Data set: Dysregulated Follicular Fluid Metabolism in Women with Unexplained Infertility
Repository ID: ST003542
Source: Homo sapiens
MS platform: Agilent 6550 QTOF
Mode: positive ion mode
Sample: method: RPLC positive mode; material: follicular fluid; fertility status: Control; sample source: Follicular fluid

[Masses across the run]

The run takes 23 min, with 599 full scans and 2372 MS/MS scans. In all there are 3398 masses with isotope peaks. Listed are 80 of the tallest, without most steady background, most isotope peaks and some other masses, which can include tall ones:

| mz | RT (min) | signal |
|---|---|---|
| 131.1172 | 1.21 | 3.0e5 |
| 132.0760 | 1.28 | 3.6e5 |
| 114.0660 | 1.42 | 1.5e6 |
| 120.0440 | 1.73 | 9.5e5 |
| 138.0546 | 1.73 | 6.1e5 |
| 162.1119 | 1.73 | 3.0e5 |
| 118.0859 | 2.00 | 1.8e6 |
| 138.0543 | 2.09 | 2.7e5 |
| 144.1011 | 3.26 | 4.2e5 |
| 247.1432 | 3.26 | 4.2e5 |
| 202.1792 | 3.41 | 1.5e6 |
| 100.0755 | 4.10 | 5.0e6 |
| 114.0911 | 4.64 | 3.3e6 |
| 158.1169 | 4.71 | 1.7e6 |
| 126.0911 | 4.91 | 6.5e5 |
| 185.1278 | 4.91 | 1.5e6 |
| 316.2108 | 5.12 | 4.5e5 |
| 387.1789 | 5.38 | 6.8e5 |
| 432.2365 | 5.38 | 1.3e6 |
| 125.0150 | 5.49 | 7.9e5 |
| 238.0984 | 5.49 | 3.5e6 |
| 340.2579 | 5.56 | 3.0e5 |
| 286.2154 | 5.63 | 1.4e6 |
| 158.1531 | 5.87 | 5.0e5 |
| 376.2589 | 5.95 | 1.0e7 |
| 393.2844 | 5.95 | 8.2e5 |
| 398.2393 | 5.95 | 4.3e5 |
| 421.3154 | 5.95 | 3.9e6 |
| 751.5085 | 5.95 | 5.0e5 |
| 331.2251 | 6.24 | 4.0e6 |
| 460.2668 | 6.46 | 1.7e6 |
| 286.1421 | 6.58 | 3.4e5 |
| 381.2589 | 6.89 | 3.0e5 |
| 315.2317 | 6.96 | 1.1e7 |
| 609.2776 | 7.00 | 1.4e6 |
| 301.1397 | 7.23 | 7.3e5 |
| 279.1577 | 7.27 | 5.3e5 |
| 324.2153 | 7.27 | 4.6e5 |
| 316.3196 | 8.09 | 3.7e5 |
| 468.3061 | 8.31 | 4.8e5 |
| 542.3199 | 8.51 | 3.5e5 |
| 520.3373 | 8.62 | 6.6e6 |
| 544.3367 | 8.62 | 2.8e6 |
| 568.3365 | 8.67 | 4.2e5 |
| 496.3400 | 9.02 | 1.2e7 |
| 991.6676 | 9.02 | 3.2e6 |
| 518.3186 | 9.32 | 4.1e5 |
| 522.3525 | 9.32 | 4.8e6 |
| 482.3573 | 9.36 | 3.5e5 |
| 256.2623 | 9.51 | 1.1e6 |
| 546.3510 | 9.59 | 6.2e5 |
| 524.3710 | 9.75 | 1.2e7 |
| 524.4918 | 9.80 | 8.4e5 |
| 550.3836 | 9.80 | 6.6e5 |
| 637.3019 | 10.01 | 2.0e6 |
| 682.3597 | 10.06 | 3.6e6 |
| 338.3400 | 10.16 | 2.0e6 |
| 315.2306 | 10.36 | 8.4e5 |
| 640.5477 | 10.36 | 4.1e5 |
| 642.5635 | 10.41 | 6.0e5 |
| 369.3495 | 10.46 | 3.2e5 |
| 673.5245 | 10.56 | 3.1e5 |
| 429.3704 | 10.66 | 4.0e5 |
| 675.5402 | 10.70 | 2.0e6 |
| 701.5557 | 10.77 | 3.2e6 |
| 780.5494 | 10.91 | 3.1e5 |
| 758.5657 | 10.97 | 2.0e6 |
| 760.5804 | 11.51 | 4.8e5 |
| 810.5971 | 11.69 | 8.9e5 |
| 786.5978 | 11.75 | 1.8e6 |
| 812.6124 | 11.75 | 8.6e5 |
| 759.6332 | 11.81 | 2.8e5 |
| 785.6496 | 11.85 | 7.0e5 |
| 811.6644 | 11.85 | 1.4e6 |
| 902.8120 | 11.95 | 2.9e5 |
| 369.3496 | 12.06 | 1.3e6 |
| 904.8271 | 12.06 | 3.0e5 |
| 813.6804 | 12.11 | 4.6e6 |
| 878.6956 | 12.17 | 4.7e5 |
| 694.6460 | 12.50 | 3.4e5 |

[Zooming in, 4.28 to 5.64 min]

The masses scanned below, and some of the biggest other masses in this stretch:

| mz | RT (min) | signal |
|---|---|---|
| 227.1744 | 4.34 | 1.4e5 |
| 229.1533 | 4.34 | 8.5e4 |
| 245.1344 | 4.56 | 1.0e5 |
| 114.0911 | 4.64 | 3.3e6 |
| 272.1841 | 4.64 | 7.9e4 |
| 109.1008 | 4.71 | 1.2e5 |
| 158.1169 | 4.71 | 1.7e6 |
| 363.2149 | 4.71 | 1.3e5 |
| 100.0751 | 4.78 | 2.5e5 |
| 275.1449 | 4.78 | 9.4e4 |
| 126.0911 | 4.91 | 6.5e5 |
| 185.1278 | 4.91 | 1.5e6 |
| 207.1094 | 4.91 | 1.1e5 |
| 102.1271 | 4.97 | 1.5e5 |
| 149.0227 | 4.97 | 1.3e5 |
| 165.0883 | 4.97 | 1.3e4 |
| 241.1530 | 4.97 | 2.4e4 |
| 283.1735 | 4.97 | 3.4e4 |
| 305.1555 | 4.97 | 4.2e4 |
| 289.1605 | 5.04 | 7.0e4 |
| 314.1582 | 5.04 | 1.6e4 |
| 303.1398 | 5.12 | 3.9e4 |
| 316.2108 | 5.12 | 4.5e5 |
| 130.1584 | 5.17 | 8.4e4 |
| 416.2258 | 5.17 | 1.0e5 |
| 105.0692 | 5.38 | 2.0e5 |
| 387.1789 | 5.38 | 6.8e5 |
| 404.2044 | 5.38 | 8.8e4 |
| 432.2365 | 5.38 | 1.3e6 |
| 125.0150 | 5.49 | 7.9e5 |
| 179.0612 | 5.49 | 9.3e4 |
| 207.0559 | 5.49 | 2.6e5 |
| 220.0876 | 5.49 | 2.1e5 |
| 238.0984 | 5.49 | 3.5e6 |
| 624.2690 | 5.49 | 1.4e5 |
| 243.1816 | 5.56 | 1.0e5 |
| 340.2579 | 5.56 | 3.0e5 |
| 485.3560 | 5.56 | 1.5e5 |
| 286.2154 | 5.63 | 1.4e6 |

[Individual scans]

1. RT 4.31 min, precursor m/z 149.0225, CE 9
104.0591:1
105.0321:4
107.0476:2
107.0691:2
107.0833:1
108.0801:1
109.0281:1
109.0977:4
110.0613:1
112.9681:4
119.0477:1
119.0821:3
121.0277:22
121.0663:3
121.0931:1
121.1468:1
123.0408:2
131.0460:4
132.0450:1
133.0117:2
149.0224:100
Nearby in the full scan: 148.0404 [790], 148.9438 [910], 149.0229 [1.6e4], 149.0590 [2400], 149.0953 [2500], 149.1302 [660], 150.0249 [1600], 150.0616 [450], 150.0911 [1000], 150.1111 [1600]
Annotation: Tentative composition C8H5O3+.
Assigned peaks:
m/z 105.0321 C7H5O+ loss of CO2
m/z 121.0277 C7H5O2+ loss of CO
m/z 149.0224 C8H5O3+ (precursor)

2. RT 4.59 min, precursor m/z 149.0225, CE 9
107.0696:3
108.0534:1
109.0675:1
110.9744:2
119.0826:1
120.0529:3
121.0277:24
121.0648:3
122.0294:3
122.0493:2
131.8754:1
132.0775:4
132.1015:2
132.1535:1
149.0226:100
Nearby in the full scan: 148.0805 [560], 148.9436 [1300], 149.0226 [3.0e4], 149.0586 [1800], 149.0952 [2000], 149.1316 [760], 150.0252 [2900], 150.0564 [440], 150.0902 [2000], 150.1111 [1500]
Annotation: The ion is C8H5O3+.
Assigned peaks:
m/z 121.0277 C7H5O2+ loss of CO
m/z 149.0226 C8H5O3+ (precursor)

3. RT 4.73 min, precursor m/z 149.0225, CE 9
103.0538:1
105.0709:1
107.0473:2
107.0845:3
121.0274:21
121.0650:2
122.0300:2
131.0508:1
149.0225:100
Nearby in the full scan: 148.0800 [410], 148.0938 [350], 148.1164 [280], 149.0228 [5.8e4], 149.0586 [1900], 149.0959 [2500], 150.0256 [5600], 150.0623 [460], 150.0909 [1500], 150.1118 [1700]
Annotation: The ion is C8H5O3+.
Assigned peaks:
m/z 121.0274 C7H5O2+ loss of CO
m/z 149.0225 C8H5O3+ (precursor)

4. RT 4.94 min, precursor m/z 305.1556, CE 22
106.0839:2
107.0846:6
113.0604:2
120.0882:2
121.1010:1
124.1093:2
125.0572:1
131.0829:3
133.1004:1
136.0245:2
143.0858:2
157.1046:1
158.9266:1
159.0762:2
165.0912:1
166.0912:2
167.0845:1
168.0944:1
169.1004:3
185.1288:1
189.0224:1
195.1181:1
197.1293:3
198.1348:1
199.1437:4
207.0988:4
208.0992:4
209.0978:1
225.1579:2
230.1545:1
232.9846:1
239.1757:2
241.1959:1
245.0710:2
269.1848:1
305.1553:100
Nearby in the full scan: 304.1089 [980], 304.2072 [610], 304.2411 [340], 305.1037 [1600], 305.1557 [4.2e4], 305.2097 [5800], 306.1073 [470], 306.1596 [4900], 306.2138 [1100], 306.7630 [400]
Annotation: Tentative composition C12H26NaO7+. This ion alone may not settle the call.

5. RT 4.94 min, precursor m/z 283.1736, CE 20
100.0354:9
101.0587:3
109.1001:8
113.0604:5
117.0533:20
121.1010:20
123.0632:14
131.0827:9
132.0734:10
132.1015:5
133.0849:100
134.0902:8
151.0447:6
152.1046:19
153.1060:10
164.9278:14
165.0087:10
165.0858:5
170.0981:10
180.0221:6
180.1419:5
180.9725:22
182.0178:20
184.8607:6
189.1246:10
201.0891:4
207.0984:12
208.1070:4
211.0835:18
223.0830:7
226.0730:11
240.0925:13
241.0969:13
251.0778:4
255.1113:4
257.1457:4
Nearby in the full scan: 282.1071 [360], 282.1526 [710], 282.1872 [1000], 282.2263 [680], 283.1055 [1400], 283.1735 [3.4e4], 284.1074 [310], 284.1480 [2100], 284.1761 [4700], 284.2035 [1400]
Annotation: Tentative composition C12H27O7+. A better scan would help confirm this. Much of the strong signal is not assigned to this ion.

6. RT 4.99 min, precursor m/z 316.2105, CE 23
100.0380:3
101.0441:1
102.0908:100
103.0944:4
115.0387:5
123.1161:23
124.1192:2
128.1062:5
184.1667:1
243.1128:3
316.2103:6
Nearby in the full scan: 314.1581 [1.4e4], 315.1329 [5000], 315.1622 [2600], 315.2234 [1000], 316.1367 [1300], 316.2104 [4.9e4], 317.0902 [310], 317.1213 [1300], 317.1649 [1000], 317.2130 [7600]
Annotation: C16H30NO5+; most likely C16H29NO5 as [M+H]+. No structure assigned.
Assigned peaks:
m/z 102.0908 C5H12NO+
m/z 115.0387 C5H7O3+
m/z 123.1161 C9H15+ loss of C7H15NO5
m/z 128.1062 C7H14NO+ loss of C9H16O4
m/z 316.2103 C16H30NO5+ (precursor)
Chance of each structure for C16H29NO5 [M+H]+:
COC(=O)CCC(=O)OCCN1C(C)(C)CC(O)CC1(C)C 0.08
CC1(C)CC(OC(=O)CCCC(=O)O)CC(C)(C)N1CCO (in silico) 0.03
COC(=O)CCC(=O)OC1CC(C)(C)N(CCO)C(C)(C)C1 (in silico) 0.03
something else 0.86

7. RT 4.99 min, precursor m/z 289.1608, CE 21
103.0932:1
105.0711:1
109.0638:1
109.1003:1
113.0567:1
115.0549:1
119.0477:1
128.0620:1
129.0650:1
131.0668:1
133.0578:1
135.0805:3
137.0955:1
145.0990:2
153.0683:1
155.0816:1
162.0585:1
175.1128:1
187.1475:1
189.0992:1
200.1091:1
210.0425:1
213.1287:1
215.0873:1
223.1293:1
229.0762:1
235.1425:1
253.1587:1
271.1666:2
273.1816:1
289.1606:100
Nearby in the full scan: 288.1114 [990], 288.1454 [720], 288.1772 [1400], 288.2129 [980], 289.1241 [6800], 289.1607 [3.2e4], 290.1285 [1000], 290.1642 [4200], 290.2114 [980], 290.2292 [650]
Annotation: By mass alone: 137.0955 C9H13O+, 129.0650 C5H9N2O2+, 109.1003 C8H13+. No formula scored well. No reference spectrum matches.

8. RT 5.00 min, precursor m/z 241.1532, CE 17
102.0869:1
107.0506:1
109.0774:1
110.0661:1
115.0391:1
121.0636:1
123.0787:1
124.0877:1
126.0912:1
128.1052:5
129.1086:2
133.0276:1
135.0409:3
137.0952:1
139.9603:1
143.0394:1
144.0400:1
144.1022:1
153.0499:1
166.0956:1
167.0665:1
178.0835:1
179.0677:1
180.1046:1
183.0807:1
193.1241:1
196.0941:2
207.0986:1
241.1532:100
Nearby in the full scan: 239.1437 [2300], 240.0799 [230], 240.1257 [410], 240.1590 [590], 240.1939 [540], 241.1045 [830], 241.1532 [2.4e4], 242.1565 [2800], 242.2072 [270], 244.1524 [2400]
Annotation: Tentative composition C12H21N2O3+.

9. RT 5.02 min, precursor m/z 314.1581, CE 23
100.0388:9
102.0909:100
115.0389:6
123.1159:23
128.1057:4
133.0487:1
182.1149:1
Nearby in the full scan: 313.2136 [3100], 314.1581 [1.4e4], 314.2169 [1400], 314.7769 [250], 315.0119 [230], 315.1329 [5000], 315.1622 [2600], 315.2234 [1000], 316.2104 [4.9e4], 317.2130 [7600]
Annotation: Formula C15H23NO6 ([M+H]+), rings plus double bonds: 5. No structure assigned.
Assigned peaks:
m/z 100.0388 C4H6NO2+
m/z 102.0909 C5H12NO+
m/z 115.0389 C5H7O3+ loss of C10H17NO3
m/z 123.1159 C9H15+ loss of C6H9NO6
m/z 128.1057 C7H14NO+ loss of C8H10O5

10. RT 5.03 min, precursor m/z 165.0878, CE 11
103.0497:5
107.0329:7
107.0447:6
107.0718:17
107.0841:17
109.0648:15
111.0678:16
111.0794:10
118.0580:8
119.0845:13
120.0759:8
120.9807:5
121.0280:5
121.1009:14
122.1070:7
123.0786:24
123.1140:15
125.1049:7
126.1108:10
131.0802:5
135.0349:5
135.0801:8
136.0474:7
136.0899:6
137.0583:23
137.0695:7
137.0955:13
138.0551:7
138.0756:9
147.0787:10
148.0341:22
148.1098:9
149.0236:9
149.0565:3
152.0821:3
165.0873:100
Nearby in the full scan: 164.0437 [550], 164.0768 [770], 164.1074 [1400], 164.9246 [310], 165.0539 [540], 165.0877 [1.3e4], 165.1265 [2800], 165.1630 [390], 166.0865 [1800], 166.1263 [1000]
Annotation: Tentative composition C8H14NaO2+.

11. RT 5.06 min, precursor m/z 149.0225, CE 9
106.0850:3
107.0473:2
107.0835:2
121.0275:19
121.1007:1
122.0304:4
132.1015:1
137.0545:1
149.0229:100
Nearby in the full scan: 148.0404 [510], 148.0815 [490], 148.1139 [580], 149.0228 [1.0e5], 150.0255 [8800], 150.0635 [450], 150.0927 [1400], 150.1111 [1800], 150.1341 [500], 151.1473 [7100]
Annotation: The ion is C8H5O3+.
Assigned peaks:
m/z 121.0275 C7H5O2+ loss of CO
m/z 149.0229 C8H5O3+ (precursor)

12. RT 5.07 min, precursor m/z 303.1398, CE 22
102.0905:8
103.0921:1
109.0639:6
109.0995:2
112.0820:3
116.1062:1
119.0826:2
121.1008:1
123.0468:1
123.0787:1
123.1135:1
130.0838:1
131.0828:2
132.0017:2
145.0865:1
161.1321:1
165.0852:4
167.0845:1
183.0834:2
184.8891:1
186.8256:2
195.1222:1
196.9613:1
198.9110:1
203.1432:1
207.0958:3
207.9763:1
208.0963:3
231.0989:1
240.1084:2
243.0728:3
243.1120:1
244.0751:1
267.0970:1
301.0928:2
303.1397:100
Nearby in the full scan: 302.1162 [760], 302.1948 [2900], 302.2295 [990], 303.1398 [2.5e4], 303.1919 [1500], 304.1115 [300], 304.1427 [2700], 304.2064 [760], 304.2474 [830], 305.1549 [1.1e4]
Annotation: By mass alone: 161.1321 C12H17+, 121.1008 C9H13+. No formula scored well. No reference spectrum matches.

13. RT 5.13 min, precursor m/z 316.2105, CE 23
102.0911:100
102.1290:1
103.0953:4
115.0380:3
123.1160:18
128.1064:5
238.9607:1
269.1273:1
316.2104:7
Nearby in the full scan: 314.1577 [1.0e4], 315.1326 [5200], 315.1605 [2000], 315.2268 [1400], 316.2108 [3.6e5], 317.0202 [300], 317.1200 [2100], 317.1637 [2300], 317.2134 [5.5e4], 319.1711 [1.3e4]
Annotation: C16H30NO5+; most likely C16H29NO5 as [M+H]+. No structure assigned.
Assigned peaks:
m/z 102.0911 C5H12NO+
m/z 123.1160 C9H15+ loss of C7H15NO5
m/z 128.1064 C7H14NO+ loss of C9H16O4
m/z 316.2104 C16H30NO5+ (precursor)
Chance of each structure for C16H29NO5 [M+H]+:
COC(=O)CCC(=O)OCCN1C(C)(C)CC(O)CC1(C)C 0.08
CC1(C)CC(OC(=O)CCCC(=O)O)CC(C)(C)N1CCO (in silico) 0.03
COC(=O)CCC(=O)OC1CC(C)(C)N(CCO)C(C)(C)C1 (in silico) 0.03
something else 0.86

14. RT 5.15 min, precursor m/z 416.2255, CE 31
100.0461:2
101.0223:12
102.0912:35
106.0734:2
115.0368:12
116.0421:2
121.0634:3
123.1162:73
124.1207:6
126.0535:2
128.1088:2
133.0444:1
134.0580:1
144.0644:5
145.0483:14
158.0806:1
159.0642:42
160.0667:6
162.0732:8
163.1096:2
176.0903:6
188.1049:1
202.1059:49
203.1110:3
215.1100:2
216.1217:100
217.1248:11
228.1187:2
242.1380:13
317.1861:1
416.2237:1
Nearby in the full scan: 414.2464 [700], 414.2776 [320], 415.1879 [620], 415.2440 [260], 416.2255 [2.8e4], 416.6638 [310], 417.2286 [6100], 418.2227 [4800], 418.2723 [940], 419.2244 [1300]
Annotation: C20H34NO8+; most likely C20H33NO8 as [M+H]+. No structure assigned.
Assigned peaks:
m/z 101.0223 C4H5O3+
m/z 102.0912 C5H12NO+
m/z 123.1162 C9H15+
m/z 144.0644 C6H10NO3+
m/z 145.0483 C6H9O4+
m/z 159.0642 C7H11O4+
m/z 176.0903 C7H14NO4+
m/z 202.1059 C9H16NO4+
m/z 216.1217 C10H18NO4+
m/z 242.1380 C12H20NO4+ loss of C8H14O4
m/z 416.2237 C20H34NO8+ (precursor)
Chance of each structure for C20H33NO8 [M+H]+:
COC(=O)CCC(=O)OCCN1C(C)(C)CC(OC(=O)CCC(=O)O)CC1(C)C (in silico) 0.17
something else 0.83

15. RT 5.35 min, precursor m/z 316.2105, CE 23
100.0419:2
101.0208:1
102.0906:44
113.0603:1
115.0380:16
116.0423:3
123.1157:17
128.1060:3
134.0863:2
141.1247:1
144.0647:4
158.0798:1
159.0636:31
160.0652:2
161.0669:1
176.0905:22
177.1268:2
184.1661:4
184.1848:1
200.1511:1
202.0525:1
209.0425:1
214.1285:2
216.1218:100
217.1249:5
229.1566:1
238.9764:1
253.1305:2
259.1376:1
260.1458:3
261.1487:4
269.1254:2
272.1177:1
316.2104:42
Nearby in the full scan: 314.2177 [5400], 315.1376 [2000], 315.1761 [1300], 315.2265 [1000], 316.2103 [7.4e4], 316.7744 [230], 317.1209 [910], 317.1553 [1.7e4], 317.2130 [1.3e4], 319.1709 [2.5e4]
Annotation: [M+H]+ of C16H29NO5; best candidate, uncertain: COC(=O)CCC(=O)OCCN1C(C)(C)CC(O)CC1(C)C.
Assigned peaks:
m/z 102.0906 C5H12NO+
m/z 115.0380 C5H7O3+
m/z 123.1157 C9H15+ loss of C7H15NO5
m/z 144.0647 C6H10NO3+ loss of C10H20O2
m/z 159.0636 C7H11O4+ loss of C9H19NO
m/z 176.0905 C7H14NO4+ loss of C9H16O
m/z 216.1218 C10H18NO4+ loss of C6H12O
m/z 316.2104 C16H30NO5+ (precursor)
Chance of each structure for C16H29NO5 [M+H]+:
COC(=O)CCC(=O)OCCN1C(C)(C)CC(O)CC1(C)C 0.63
C=C(CC(=O)OC)OOCCN1C(C)(C)CC(O)CC1(C)C 0.06
COC(=O)CCC(=O)OCCN1C(C)(C)CCC(O)C1(C)C 0.03
something else 0.28

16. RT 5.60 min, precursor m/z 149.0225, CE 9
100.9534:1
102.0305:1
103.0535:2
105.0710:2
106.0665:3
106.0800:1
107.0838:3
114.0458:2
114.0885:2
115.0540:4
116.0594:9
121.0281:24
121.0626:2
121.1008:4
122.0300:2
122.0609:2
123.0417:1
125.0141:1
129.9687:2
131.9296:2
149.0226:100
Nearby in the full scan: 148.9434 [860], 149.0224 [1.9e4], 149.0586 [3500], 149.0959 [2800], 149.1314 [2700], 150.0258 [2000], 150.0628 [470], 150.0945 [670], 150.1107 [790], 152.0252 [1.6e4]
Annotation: Tentative composition C8H5O3+.

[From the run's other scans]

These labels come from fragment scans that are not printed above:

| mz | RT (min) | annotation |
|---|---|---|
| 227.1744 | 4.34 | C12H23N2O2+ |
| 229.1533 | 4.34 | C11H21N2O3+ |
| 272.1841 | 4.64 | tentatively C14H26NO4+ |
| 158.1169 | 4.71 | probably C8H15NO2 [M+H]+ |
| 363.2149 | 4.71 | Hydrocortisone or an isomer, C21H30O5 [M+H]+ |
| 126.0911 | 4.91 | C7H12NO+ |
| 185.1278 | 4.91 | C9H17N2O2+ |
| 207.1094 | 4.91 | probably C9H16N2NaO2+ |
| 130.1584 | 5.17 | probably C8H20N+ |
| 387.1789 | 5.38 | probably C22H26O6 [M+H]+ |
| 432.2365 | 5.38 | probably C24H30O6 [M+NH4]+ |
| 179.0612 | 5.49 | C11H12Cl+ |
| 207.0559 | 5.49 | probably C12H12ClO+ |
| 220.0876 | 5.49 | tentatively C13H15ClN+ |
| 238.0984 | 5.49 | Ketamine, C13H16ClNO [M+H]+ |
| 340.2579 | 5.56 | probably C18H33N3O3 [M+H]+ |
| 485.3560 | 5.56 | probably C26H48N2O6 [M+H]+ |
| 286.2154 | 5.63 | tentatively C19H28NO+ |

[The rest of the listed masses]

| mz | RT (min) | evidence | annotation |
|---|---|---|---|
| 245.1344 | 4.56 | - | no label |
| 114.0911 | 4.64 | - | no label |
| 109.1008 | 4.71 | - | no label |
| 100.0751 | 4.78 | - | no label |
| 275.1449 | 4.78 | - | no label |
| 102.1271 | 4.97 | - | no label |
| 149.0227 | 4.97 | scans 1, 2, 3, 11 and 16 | tentatively C8H5O3+ |
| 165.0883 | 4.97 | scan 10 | tentatively C8H14NaO2+ |
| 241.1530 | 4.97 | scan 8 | tentatively C12H21N2O3+ |
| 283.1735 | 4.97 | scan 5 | tentatively C12H27O7+ (the spectrum may be mixed), in a PEG-type series, so probably a contaminant |
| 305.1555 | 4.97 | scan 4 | tentatively C12H26NaO7+, in a PEG-type series, so probably a contaminant |
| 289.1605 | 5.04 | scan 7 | no label |
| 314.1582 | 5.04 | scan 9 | probably C15H23NO6 [M+H]+ |
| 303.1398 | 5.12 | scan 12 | no label |
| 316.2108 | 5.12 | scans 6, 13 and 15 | tentatively COC(=O)CCC(=O)OCCN1C(C)(C)CC(O)CC1(C)C, C16H29NO5 [M+H]+, usually a lab contaminant |
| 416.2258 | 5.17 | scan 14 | probably C20H33NO8 [M+H]+ |
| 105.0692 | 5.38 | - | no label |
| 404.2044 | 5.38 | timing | probably [M+NH4]+ of the molecule that gives 387.1789 (C22H26O6) |
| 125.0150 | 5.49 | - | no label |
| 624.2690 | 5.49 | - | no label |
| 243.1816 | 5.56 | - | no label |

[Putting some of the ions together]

- At 5.38 min, 2 masses probably come from one molecule, C22H26O6: 387.1789 [M+H]+ and 404.2044 [M+NH4]+.